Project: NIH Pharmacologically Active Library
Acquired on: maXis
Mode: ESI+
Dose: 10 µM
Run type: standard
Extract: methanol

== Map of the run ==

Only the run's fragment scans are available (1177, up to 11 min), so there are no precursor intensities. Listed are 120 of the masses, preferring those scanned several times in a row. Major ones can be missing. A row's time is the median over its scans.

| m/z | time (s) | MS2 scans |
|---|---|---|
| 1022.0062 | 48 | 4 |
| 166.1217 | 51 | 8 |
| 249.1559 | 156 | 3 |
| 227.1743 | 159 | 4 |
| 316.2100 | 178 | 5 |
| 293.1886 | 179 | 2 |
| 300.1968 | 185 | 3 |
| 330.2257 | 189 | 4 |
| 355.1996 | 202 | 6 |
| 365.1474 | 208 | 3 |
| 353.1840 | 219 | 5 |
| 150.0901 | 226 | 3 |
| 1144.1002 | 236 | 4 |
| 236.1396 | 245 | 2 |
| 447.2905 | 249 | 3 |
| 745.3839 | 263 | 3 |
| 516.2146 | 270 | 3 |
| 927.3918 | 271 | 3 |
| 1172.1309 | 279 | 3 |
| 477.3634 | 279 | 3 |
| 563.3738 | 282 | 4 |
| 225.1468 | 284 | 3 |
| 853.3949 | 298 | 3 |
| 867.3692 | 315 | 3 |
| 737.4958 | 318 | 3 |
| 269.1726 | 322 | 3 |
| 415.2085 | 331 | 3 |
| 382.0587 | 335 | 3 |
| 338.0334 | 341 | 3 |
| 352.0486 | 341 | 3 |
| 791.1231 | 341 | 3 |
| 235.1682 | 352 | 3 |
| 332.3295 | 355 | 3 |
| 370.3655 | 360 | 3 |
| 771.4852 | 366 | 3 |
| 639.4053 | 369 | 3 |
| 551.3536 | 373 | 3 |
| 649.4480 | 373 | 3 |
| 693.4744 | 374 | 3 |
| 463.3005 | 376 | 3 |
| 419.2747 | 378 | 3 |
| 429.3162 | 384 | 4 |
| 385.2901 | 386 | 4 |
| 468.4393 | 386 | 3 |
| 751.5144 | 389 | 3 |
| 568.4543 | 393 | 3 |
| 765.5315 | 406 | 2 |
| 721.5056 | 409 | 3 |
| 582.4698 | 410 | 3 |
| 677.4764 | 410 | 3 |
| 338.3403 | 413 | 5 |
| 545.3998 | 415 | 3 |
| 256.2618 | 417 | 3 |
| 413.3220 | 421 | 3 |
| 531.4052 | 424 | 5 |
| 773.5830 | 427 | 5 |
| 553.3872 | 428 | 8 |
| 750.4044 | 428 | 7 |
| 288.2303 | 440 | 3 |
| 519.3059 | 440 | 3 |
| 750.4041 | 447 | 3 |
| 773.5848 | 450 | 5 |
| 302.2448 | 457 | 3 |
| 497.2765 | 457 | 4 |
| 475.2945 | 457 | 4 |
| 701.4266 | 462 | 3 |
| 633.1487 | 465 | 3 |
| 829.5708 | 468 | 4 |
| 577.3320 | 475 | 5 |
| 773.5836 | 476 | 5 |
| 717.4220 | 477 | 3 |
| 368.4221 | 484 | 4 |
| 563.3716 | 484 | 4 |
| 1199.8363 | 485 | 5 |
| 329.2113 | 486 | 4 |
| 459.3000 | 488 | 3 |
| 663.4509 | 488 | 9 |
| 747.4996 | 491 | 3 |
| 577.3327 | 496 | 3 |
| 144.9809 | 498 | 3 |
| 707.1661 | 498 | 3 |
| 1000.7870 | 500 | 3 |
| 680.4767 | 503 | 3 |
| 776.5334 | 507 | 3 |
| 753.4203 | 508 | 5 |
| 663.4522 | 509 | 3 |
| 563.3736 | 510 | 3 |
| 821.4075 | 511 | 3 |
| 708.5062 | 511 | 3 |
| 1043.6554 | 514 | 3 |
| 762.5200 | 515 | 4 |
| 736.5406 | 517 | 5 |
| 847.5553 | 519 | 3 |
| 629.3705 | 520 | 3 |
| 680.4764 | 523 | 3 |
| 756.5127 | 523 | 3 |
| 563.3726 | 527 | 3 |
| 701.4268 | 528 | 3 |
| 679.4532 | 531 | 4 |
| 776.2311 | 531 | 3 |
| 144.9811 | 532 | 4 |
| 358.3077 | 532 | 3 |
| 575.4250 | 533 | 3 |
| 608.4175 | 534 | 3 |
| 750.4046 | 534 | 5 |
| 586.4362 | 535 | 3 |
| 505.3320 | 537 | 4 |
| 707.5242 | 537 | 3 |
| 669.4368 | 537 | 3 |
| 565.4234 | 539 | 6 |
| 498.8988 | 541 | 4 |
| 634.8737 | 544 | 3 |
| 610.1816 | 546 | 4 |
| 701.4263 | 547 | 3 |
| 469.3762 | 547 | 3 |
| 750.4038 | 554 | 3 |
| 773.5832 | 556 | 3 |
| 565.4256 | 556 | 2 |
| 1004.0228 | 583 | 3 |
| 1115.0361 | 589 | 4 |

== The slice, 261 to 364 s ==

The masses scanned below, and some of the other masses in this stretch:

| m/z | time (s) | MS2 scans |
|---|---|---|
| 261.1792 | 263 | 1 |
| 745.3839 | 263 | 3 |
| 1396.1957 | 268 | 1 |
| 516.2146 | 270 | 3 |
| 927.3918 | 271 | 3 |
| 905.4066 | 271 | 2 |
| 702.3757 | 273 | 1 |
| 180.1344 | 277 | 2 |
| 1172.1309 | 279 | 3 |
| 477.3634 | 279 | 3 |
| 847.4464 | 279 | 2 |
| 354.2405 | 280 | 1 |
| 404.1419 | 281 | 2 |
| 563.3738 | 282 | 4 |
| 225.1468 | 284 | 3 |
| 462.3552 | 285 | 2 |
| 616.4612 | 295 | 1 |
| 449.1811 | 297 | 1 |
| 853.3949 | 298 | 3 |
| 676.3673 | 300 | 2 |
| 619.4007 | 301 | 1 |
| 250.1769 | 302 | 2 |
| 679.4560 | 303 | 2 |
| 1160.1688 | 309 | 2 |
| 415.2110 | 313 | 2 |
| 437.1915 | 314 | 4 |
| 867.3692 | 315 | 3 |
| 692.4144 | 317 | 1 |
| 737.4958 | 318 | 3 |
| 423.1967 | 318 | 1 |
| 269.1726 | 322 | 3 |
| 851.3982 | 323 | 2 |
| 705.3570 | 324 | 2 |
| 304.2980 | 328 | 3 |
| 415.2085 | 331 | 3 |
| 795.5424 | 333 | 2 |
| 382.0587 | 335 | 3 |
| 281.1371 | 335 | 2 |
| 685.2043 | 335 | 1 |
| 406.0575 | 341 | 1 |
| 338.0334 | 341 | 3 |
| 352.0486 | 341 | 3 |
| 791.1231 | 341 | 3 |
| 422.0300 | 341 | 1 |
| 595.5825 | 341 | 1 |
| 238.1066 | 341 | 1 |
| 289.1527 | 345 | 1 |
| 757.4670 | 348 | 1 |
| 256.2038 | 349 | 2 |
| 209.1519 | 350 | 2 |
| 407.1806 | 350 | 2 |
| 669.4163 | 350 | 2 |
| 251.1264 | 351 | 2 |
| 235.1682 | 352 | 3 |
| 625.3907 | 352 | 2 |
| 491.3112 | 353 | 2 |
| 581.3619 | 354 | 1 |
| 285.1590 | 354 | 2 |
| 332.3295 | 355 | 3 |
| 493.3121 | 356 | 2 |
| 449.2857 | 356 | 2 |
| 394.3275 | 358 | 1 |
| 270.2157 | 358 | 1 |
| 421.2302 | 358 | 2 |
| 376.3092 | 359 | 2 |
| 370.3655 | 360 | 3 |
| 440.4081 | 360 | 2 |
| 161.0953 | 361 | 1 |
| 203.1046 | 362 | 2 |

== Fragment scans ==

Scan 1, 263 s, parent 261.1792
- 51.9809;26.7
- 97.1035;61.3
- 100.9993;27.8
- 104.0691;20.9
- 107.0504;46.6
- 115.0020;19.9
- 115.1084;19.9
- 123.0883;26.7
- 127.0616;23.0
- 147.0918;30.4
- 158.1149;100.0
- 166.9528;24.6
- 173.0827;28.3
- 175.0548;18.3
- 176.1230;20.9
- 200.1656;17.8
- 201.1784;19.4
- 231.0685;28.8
Ion formula C12H25N2O4+; adduct and structure open. Much of the strong signal is not assigned to this ion.

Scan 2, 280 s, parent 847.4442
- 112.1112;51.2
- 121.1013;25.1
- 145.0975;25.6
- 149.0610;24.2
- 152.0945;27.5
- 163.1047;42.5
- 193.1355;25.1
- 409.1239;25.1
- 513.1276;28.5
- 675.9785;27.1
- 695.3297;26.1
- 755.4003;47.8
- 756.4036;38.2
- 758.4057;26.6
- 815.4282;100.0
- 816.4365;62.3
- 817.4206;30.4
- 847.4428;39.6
Best ion formula, uncertain: C46H63N4O11+. Confidence 0.58.
Peak formulas, by exact mass: 847.4428 precursor | 815.4282 C45H59N4O10+ loss of CH4O | 695.3297 C36H47N4O10+ | 513.1276 C23H21N4O10+ | 149.0610 C9H9O2+ | 145.0975 C6H13N2O2+ | 121.1013 C9H13+ | 112.1112 C7H14N+

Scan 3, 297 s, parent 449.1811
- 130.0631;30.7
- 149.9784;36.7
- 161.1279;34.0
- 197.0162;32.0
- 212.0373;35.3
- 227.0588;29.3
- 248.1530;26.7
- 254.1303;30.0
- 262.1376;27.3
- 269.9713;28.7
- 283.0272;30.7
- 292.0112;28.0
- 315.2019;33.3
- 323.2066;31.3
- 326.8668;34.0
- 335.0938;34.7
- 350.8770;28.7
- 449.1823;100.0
Best ion formula, uncertain: C27H26N2NaO3+. This ion alone may not settle the call. Much of the strong signal is not assigned to this ion.

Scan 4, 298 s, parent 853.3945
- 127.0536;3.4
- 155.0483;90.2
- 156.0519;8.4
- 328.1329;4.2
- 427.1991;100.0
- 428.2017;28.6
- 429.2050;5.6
Best ion formula, uncertain: C54H53N4O6+. This ion alone may not settle the call. Confidence 0.52.
Peak formulas, by exact mass: 328.1329 C22H18NO2+ | 155.0483 C11H7O+

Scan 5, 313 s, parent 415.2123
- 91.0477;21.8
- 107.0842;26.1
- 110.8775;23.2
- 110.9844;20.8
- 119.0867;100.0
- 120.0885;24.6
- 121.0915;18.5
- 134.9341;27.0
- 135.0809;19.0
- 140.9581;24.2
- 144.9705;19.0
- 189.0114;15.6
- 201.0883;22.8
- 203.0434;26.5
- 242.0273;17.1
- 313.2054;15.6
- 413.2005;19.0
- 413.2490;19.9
Ion formula C22H32NaO6+; adduct and structure open. This scan alone may not settle the call. Much of the strong signal is not assigned to this ion.

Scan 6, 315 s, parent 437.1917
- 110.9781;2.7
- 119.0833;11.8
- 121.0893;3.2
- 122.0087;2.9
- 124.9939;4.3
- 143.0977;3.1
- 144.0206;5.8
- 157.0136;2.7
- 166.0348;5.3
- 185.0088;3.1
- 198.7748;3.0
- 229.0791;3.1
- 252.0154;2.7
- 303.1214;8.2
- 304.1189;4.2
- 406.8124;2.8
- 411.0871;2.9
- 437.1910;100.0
Best ion formula, uncertain: C24H30NaO6+. This ion alone may not settle the call.

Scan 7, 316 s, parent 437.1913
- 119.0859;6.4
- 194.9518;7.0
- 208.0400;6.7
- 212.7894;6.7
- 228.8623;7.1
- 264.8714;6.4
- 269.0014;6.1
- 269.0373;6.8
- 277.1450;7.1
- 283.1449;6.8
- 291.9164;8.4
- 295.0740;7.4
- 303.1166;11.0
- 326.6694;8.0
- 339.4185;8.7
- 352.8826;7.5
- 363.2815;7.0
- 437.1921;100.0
Best ion formula, uncertain: C24H30NaO6+. This ion alone may not settle the call.

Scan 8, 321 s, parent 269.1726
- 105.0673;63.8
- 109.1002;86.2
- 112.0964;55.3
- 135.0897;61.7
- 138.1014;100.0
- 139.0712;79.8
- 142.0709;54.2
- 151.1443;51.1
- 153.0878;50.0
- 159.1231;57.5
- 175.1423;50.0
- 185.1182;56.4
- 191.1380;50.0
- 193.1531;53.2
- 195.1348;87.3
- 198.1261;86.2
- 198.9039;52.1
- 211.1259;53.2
Best ion formula, uncertain: C15H25O4+. This scan alone may not settle the call. Much of the strong signal is not assigned to this ion.

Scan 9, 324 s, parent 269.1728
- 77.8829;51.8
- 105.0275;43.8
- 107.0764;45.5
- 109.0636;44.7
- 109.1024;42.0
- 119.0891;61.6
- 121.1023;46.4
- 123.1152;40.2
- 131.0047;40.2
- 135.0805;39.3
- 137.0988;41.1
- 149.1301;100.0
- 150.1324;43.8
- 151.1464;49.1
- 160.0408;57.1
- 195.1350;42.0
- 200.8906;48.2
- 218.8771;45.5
Best ion formula, uncertain: C15H25O4+. This scan alone may not settle the call. Much of the strong signal is not assigned to this ion.

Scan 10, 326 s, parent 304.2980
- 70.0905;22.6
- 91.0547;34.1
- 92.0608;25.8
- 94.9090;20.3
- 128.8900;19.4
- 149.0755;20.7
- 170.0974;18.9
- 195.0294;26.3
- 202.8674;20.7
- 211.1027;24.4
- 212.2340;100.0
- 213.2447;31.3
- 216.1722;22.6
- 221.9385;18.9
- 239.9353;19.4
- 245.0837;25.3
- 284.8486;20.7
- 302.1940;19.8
Best ion formula, uncertain: C21H38N+. Much of the strong signal is not assigned to this ion.

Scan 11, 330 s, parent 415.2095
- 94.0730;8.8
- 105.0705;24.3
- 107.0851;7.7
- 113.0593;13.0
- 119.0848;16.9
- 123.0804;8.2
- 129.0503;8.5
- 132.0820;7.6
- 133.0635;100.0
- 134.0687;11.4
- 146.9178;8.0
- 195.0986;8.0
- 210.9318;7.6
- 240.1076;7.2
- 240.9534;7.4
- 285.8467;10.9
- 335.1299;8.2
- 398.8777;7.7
C22H32NaO6+; most likely C22H32O6 as [M+Na]+. No structure assigned. This scan alone may not settle the call. Confidence 0.76.
Candidates for C22H32O6 [M+Na]+, with the chance of each: 24% CC(=O)OCC(=CC(=O)O)CCC1C(C=O)=CC(O)C2C(C)(C)CCCC12C | 76% something else
Peak formulas, by exact mass: 195.0986 C9H16NaO3+ | 129.0503 C4H10NaO3+ | 123.0804 C8H11O+ | 119.0848 C9H11+ | 113.0593 C6H9O2+ | 107.0851 C8H11+ | 105.0705 C8H9+

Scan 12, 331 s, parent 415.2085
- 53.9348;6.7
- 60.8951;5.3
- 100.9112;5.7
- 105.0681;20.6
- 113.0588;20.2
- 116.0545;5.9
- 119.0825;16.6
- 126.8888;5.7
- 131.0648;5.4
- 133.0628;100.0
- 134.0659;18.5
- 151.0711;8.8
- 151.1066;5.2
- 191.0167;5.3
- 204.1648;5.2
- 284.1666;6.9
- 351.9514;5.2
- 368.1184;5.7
C22H32NaO6+; most likely C22H32O6 as [M+Na]+. No structure assigned. This scan alone may not settle the call. Confidence 0.76.
Candidates for C22H32O6 [M+Na]+, with the chance of each: 24% CC(=O)OCC(=CC(=O)O)CCC1C(C=O)=CC(O)C2C(C)(C)CCCC12C | 76% something else
Peak formulas, by exact mass: 151.0711 C7H12NaO2+

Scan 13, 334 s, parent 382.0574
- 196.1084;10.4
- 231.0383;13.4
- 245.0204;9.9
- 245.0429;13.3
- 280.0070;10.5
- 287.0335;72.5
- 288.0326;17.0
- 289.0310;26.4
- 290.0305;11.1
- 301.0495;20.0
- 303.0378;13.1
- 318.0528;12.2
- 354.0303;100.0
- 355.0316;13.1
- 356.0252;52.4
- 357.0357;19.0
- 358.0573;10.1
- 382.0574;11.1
Likely Dehydrofelodipine, CCOC(=O)c1c(C)nc(C)c(C(=O)OC)c1-c1cccc(Cl)c1Cl (C18H17Cl2NO4, [M+H]+). Confidence 0.72.
Peak formulas, by exact mass: 382.0574 precursor | 354.0303 C16H14Cl2NO4+ loss of C2H4 | 318.0528 C16H13ClNO4+ loss of C2H5Cl | 303.0378 C16H12ClO4+ loss of C2H6ClN | 290.0305 C12H14Cl2NO3+ loss of C6H4O | 288.0326 C16H12Cl2N+ loss of C2H6O4

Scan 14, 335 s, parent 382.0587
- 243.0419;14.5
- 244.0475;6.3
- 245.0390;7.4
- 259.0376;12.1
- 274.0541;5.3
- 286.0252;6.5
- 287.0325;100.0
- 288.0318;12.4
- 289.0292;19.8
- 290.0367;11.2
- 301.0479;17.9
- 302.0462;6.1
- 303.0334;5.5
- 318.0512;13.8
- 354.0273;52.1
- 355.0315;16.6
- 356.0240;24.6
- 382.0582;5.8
Likely Dehydrofelodipine, CCOC(=O)c1c(C)nc(C)c(C(=O)OC)c1-c1cccc(Cl)c1Cl (C18H17Cl2NO4, [M+H]+). Confidence 0.71.
Peak formulas, by exact mass: 382.0582 precursor | 354.0273 C16H14Cl2NO4+ loss of C2H4 | 318.0512 C16H13ClNO4+ loss of C2H5Cl | 303.0334 C17H13Cl2O+ loss of CH5NO3 | 290.0367 C12H14Cl2NO3+ loss of C6H4O | 288.0318 C16H12Cl2N+ loss of C2H6O4 | 286.0252 C15H9ClNO3+ | 243.0419 C11H12ClO4+

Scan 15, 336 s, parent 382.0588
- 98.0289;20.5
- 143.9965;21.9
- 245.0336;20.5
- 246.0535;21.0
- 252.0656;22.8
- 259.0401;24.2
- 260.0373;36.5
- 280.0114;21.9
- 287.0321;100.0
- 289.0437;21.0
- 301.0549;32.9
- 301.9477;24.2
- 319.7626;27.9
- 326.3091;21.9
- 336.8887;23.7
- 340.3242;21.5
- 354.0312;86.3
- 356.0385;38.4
Best ion formula, uncertain: C18H18Cl2NO4+.

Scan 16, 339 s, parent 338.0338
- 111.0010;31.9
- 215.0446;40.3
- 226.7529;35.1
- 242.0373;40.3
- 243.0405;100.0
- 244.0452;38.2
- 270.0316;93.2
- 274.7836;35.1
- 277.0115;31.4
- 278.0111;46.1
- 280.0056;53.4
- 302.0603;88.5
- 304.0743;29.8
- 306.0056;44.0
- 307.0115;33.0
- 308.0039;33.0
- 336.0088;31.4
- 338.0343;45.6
Best ion formula, uncertain: C16H14Cl2NO3+.

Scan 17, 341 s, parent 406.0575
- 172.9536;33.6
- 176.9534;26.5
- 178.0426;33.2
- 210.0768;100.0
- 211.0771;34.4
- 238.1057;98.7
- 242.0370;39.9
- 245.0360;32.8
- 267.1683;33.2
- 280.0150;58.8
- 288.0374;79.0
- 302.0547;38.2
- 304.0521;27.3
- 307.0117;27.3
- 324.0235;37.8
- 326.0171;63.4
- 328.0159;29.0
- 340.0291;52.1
[M+Na]+ of C18H19Cl2NO4; best candidate, uncertain: felodipine, CCOC(=O)C1=C(C)NC(C)=C(C(=O)OC)C1c1cccc(Cl)c1Cl. Confidence 0.61.
Candidates for C18H19Cl2NO4 [M+Na]+, with the chance of each: 61% felodipine, CCOC(=O)C1=C(C)NC(C)=C(C(=O)OC)C1c1cccc(Cl)c1Cl | 39% something else
Peak formulas, by exact mass: 328.0159 C14H12Cl2NO4+ loss of C4H7Na | 288.0374 C13H12ClNNaO3+ | 280.0150 C10H12Cl2NO4+ | 242.0370 C14H9ClNO+ | 211.0771 C14H11O2+ | 210.0768 C10H12NO4+ | 178.0426 C10H9ClN+

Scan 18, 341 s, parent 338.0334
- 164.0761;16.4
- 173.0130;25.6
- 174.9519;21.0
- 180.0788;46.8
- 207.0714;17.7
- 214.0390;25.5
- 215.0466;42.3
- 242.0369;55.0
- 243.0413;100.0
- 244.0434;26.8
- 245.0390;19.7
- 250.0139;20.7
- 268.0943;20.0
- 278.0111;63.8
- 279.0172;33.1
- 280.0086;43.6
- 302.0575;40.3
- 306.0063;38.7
Best ion formula, uncertain: C16H14Cl2NO3+. Confidence 0.60.
Peak formulas, by exact mass: 306.0063 C15H10Cl2NO2+ loss of CH4O | 302.0575 C16H13ClNO3+ loss of HCl | 278.0111 C14H10Cl2NO+ loss of C2H4O2 | 268.0943 C16H14NO3+ loss of Cl2 | 242.0369 C14H9ClNO+ loss of C2H5ClO2 | 215.0466 C10H12ClO3+ | 180.0788 C13H10N+

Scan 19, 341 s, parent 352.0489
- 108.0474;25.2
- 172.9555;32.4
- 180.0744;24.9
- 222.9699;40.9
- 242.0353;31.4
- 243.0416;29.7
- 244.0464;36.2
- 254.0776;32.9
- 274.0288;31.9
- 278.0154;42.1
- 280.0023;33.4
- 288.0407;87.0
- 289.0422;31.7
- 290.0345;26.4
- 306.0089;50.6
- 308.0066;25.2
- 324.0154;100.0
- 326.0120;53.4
Best ion formula, uncertain: C17H16Cl2NO3+. Confidence 0.58.
Peak formulas, by exact mass: 324.0154 C15H12Cl2NO3+ loss of C2H4 | 306.0089 C15H10Cl2NO2+ loss of C2H6O | 288.0407 C15H11ClNO3+ loss of C2H5Cl | 278.0154 C14H10Cl2NO+ loss of C3H6O2 | 274.0288 C14H9ClNO3+ loss of C3H7Cl | 254.0776 C15H12NO3+ loss of C2H4Cl2 | 222.9699 C11H5Cl2O+ | 172.9555 C7H3Cl2O+

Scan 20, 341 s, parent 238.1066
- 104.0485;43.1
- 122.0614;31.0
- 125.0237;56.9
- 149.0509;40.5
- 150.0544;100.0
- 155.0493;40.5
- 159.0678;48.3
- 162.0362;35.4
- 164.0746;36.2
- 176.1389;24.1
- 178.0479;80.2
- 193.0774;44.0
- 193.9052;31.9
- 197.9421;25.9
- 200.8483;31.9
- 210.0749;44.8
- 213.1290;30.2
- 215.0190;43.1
C12H16NO4+; most likely C12H15NO4 as [M+H]+. No structure assigned. Confidence 0.80.
Candidates for C12H15NO4 [M+H]+, with the chance of each: 30% Ethopabate, CCOc1cc(NC(C)=O)ccc1C(=O)OC | 70% something else
Peak formulas, by exact mass: 210.0749 C10H12NO4+ loss of C2H4 | 178.0479 C9H8NO3+ loss of C3H8O | 155.0493 C11H7O+ | 150.0544 C8H8NO2+ loss of C4H8O2 | 125.0237 C6H5O3+ | 122.0614 C7H8NO+ | 104.0485 C7H6N+

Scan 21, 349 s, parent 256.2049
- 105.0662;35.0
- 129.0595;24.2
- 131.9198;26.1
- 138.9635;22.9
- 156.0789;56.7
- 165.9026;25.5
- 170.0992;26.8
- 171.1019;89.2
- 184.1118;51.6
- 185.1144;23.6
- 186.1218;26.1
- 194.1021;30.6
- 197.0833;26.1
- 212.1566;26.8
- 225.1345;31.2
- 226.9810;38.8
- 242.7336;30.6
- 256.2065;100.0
Best ion formula, uncertain: C18H26N+. This scan alone may not settle the call. Much of the strong signal is not assigned to this ion.

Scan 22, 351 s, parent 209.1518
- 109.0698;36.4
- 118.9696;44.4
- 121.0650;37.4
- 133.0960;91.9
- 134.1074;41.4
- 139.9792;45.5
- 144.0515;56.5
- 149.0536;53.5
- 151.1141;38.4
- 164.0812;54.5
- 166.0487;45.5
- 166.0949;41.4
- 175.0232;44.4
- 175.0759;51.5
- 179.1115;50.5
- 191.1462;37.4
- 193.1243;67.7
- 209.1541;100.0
Best ion formula, uncertain: C13H21O2+. This scan alone may not settle the call. Much of the strong signal is not assigned to this ion.

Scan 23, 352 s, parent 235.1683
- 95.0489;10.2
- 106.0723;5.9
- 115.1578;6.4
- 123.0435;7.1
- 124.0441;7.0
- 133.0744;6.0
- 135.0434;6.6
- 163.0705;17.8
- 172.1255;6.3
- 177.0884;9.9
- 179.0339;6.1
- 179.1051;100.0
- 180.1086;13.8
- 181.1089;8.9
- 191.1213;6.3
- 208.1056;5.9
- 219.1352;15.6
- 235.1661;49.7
Best ion formula, uncertain: C15H23O2+. Confidence 0.84.
Peak formulas, by exact mass: 235.1661 precursor | 219.1352 C14H19O2+ loss of CH4 | 179.1051 C11H15O2+ loss of C4H8 | 177.0884 C11H13O2+ loss of C4H10 | 135.0434 C8H7O2+ | 123.0435 C7H7O2+ | 95.0489 C6H7O+

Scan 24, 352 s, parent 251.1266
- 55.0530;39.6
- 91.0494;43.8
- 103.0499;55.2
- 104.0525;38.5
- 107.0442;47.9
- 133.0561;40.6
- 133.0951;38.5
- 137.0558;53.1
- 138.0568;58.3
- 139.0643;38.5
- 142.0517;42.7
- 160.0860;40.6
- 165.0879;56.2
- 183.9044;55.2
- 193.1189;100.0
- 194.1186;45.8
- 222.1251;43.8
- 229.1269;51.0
Best ion formula, uncertain: C14H19O4+. This scan alone may not settle the call. Much of the strong signal is not assigned to this ion.

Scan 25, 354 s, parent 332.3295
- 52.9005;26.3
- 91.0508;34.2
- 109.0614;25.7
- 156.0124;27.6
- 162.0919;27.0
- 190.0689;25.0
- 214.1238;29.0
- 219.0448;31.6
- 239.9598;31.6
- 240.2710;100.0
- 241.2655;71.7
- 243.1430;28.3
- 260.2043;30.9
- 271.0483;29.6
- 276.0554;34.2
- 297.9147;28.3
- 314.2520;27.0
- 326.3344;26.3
Best ion formula, uncertain: C23H42N+. Much of the strong signal is not assigned to this ion.

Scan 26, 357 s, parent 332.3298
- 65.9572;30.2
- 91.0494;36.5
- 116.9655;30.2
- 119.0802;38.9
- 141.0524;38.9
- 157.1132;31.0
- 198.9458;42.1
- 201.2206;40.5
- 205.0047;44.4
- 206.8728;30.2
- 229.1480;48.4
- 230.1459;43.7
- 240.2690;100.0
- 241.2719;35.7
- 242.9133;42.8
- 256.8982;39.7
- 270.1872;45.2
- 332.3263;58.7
[M]+ of C23H42N; a weak lead is Benzyl-dimethyl-tetradecylammonium, CCCCCCCCCCCCCC[N+](C)(C)Cc1ccccc1 or something close to it. Much of the strong signal is not assigned to this ion.

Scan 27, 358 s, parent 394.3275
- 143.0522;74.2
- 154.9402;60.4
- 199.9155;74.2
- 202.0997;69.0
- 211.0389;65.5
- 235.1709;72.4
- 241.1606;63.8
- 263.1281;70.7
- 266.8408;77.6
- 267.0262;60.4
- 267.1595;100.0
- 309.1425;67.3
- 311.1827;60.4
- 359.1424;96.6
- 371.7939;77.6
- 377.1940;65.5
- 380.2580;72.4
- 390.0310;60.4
Best ion formula, uncertain: C22H45NNaO3+. This ion alone may not settle the call. Much of the strong signal is not assigned to this ion.

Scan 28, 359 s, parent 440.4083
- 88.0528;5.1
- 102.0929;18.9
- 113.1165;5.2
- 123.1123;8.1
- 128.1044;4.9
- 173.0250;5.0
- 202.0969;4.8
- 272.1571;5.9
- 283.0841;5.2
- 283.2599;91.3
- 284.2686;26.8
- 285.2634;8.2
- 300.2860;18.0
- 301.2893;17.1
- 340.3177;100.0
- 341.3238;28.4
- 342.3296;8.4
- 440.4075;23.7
C27H54NO3+; most likely C27H53NO3 as [M+H]+. No structure assigned. Confidence 0.92. Class: Fatty Acyls.
Candidates for C27H53NO3 [M+H]+, with the chance of each: 21% CCCCCCCCCCCCCCCC(=O)OCCN1C(C)(C)CC(O)CC1(C)C (in silico) | 79% something else
Peak formulas, by exact mass: 440.4075 precursor | 340.3177 C21H42NO2+ | 300.2860 C18H38NO2+ | 283.2599 C18H35O2+ | 102.0929 C5H12NO+

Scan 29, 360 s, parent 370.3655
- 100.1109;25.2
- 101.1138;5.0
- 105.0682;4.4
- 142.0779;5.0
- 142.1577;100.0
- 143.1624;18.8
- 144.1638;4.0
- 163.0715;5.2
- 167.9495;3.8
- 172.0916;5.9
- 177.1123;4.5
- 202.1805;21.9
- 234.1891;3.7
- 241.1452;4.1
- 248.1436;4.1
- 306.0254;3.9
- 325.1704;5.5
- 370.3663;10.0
Best ion formula, uncertain: C23H48NO2+. This scan alone may not settle the call. Confidence 0.72.
Peak formulas, by exact mass: 370.3663 precursor | 202.1805 C11H24NO2+ | 142.1577 C9H20N+ | 105.0682 C8H9+ | 100.1109 C6H14N+

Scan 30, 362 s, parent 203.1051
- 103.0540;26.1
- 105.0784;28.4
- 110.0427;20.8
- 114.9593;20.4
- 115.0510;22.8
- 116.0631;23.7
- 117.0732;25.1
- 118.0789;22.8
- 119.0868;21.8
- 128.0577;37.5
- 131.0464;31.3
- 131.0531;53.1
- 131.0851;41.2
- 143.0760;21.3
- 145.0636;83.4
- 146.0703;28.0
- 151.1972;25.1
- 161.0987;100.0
Ion formula C13H15O2+; adduct and structure open. This scan alone may not settle the call. Much of the strong signal is not assigned to this ion.

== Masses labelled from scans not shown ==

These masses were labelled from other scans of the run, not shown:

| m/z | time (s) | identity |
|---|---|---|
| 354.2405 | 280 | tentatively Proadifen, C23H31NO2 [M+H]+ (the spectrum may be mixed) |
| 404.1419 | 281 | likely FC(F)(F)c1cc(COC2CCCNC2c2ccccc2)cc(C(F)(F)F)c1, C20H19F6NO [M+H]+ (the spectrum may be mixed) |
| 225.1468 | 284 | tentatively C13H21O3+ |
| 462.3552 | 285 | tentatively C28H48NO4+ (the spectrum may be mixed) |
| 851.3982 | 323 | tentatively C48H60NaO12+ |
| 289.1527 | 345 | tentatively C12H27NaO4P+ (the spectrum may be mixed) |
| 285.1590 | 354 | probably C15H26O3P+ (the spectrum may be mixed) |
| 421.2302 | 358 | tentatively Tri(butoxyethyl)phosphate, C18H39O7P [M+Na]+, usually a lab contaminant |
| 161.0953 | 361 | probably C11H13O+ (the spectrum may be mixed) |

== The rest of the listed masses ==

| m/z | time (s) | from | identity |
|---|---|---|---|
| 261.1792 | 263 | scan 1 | probably C12H25N2O4+ (the spectrum may be mixed) |
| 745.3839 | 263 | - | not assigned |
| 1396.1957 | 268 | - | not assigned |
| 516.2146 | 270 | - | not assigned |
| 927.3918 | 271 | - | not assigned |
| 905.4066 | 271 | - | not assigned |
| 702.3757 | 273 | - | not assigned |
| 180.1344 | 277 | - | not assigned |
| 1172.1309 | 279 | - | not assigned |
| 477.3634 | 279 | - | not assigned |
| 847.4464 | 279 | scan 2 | tentatively C46H63N4O11+ |
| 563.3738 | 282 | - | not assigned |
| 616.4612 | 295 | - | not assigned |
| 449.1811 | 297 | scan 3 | tentatively C27H26N2NaO3+ (the spectrum may be mixed) |
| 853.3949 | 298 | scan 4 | tentatively C54H53N4O6+ |
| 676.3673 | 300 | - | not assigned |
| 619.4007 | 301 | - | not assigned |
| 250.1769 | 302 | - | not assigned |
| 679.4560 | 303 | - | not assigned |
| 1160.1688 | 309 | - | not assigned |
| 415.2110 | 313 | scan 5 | probably C22H32NaO6+ (the spectrum may be mixed) |
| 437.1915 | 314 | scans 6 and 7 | tentatively C24H30NaO6+ |
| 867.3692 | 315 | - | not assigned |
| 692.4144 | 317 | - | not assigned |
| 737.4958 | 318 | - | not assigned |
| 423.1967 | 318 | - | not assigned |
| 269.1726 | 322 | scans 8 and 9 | tentatively C15H25O4+ (the spectrum may be mixed) |
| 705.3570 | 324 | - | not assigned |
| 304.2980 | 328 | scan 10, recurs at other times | tentatively C21H38N+ (the spectrum may be mixed) (perhaps background, or a peak's tail) |
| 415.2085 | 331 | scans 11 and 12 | probably C22H32O6 [M+Na]+ |
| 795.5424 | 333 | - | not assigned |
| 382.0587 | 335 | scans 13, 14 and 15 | likely Dehydrofelodipine, C18H17Cl2NO4 [M+H]+ |
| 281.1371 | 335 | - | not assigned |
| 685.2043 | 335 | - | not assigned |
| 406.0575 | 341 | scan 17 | tentatively felodipine, C18H19Cl2NO4 [M+Na]+ |
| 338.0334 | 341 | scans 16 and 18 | tentatively C16H14Cl2NO3+ |
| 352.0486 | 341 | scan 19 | tentatively C17H16Cl2NO3+ |
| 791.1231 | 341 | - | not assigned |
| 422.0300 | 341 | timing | probably [M+K]+ of the molecule that gives 406.0575 (tentatively felodipine) |
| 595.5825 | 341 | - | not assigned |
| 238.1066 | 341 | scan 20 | probably C12H15NO4 [M+H]+ |
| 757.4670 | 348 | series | probably an ethoxylated polymer, one of a series 44.026 Da apart in neutral mass |
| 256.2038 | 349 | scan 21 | tentatively C18H26N+ (the spectrum may be mixed) |
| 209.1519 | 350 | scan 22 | tentatively C13H21O2+ (the spectrum may be mixed) |
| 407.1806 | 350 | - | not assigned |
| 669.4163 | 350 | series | probably an ethoxylated polymer, one of a series 44.026 Da apart in neutral mass |
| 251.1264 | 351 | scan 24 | tentatively C14H19O4+ (the spectrum may be mixed) |
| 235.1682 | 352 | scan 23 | tentatively C15H23O2+ |
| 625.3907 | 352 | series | probably an ethoxylated polymer, one of a series 44.026 Da apart in neutral mass |
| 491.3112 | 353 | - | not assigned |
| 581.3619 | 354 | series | probably an ethoxylated polymer, one of a series 44.026 Da apart in neutral mass |
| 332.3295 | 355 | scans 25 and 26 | tentatively Benzyl-dimethyl-tetradecylammonium or an isomer, C23H42N [M]+ (the spectrum may be mixed), usually a lab contaminant |
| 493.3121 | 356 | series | probably an ethoxylated polymer, one of a series 44.026 Da apart in neutral mass |
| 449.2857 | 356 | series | probably an ethoxylated polymer, one of a series 44.026 Da apart in neutral mass |
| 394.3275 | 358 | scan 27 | tentatively C22H45NNaO3+ (the spectrum may be mixed) |
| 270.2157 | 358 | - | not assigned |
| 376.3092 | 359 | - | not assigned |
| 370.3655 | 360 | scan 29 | tentatively C23H48NO2+ |
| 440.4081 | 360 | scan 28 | probably C27H53NO3 [M+H]+ |
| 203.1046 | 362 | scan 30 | probably C13H15O2+ (the spectrum may be mixed) |

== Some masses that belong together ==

- At 341 s, 2 masses probably come from one molecule, tentatively felodipine (C18H19Cl2NO4): 406.0575 [M+Na]+ and 422.0300 [M+K]+.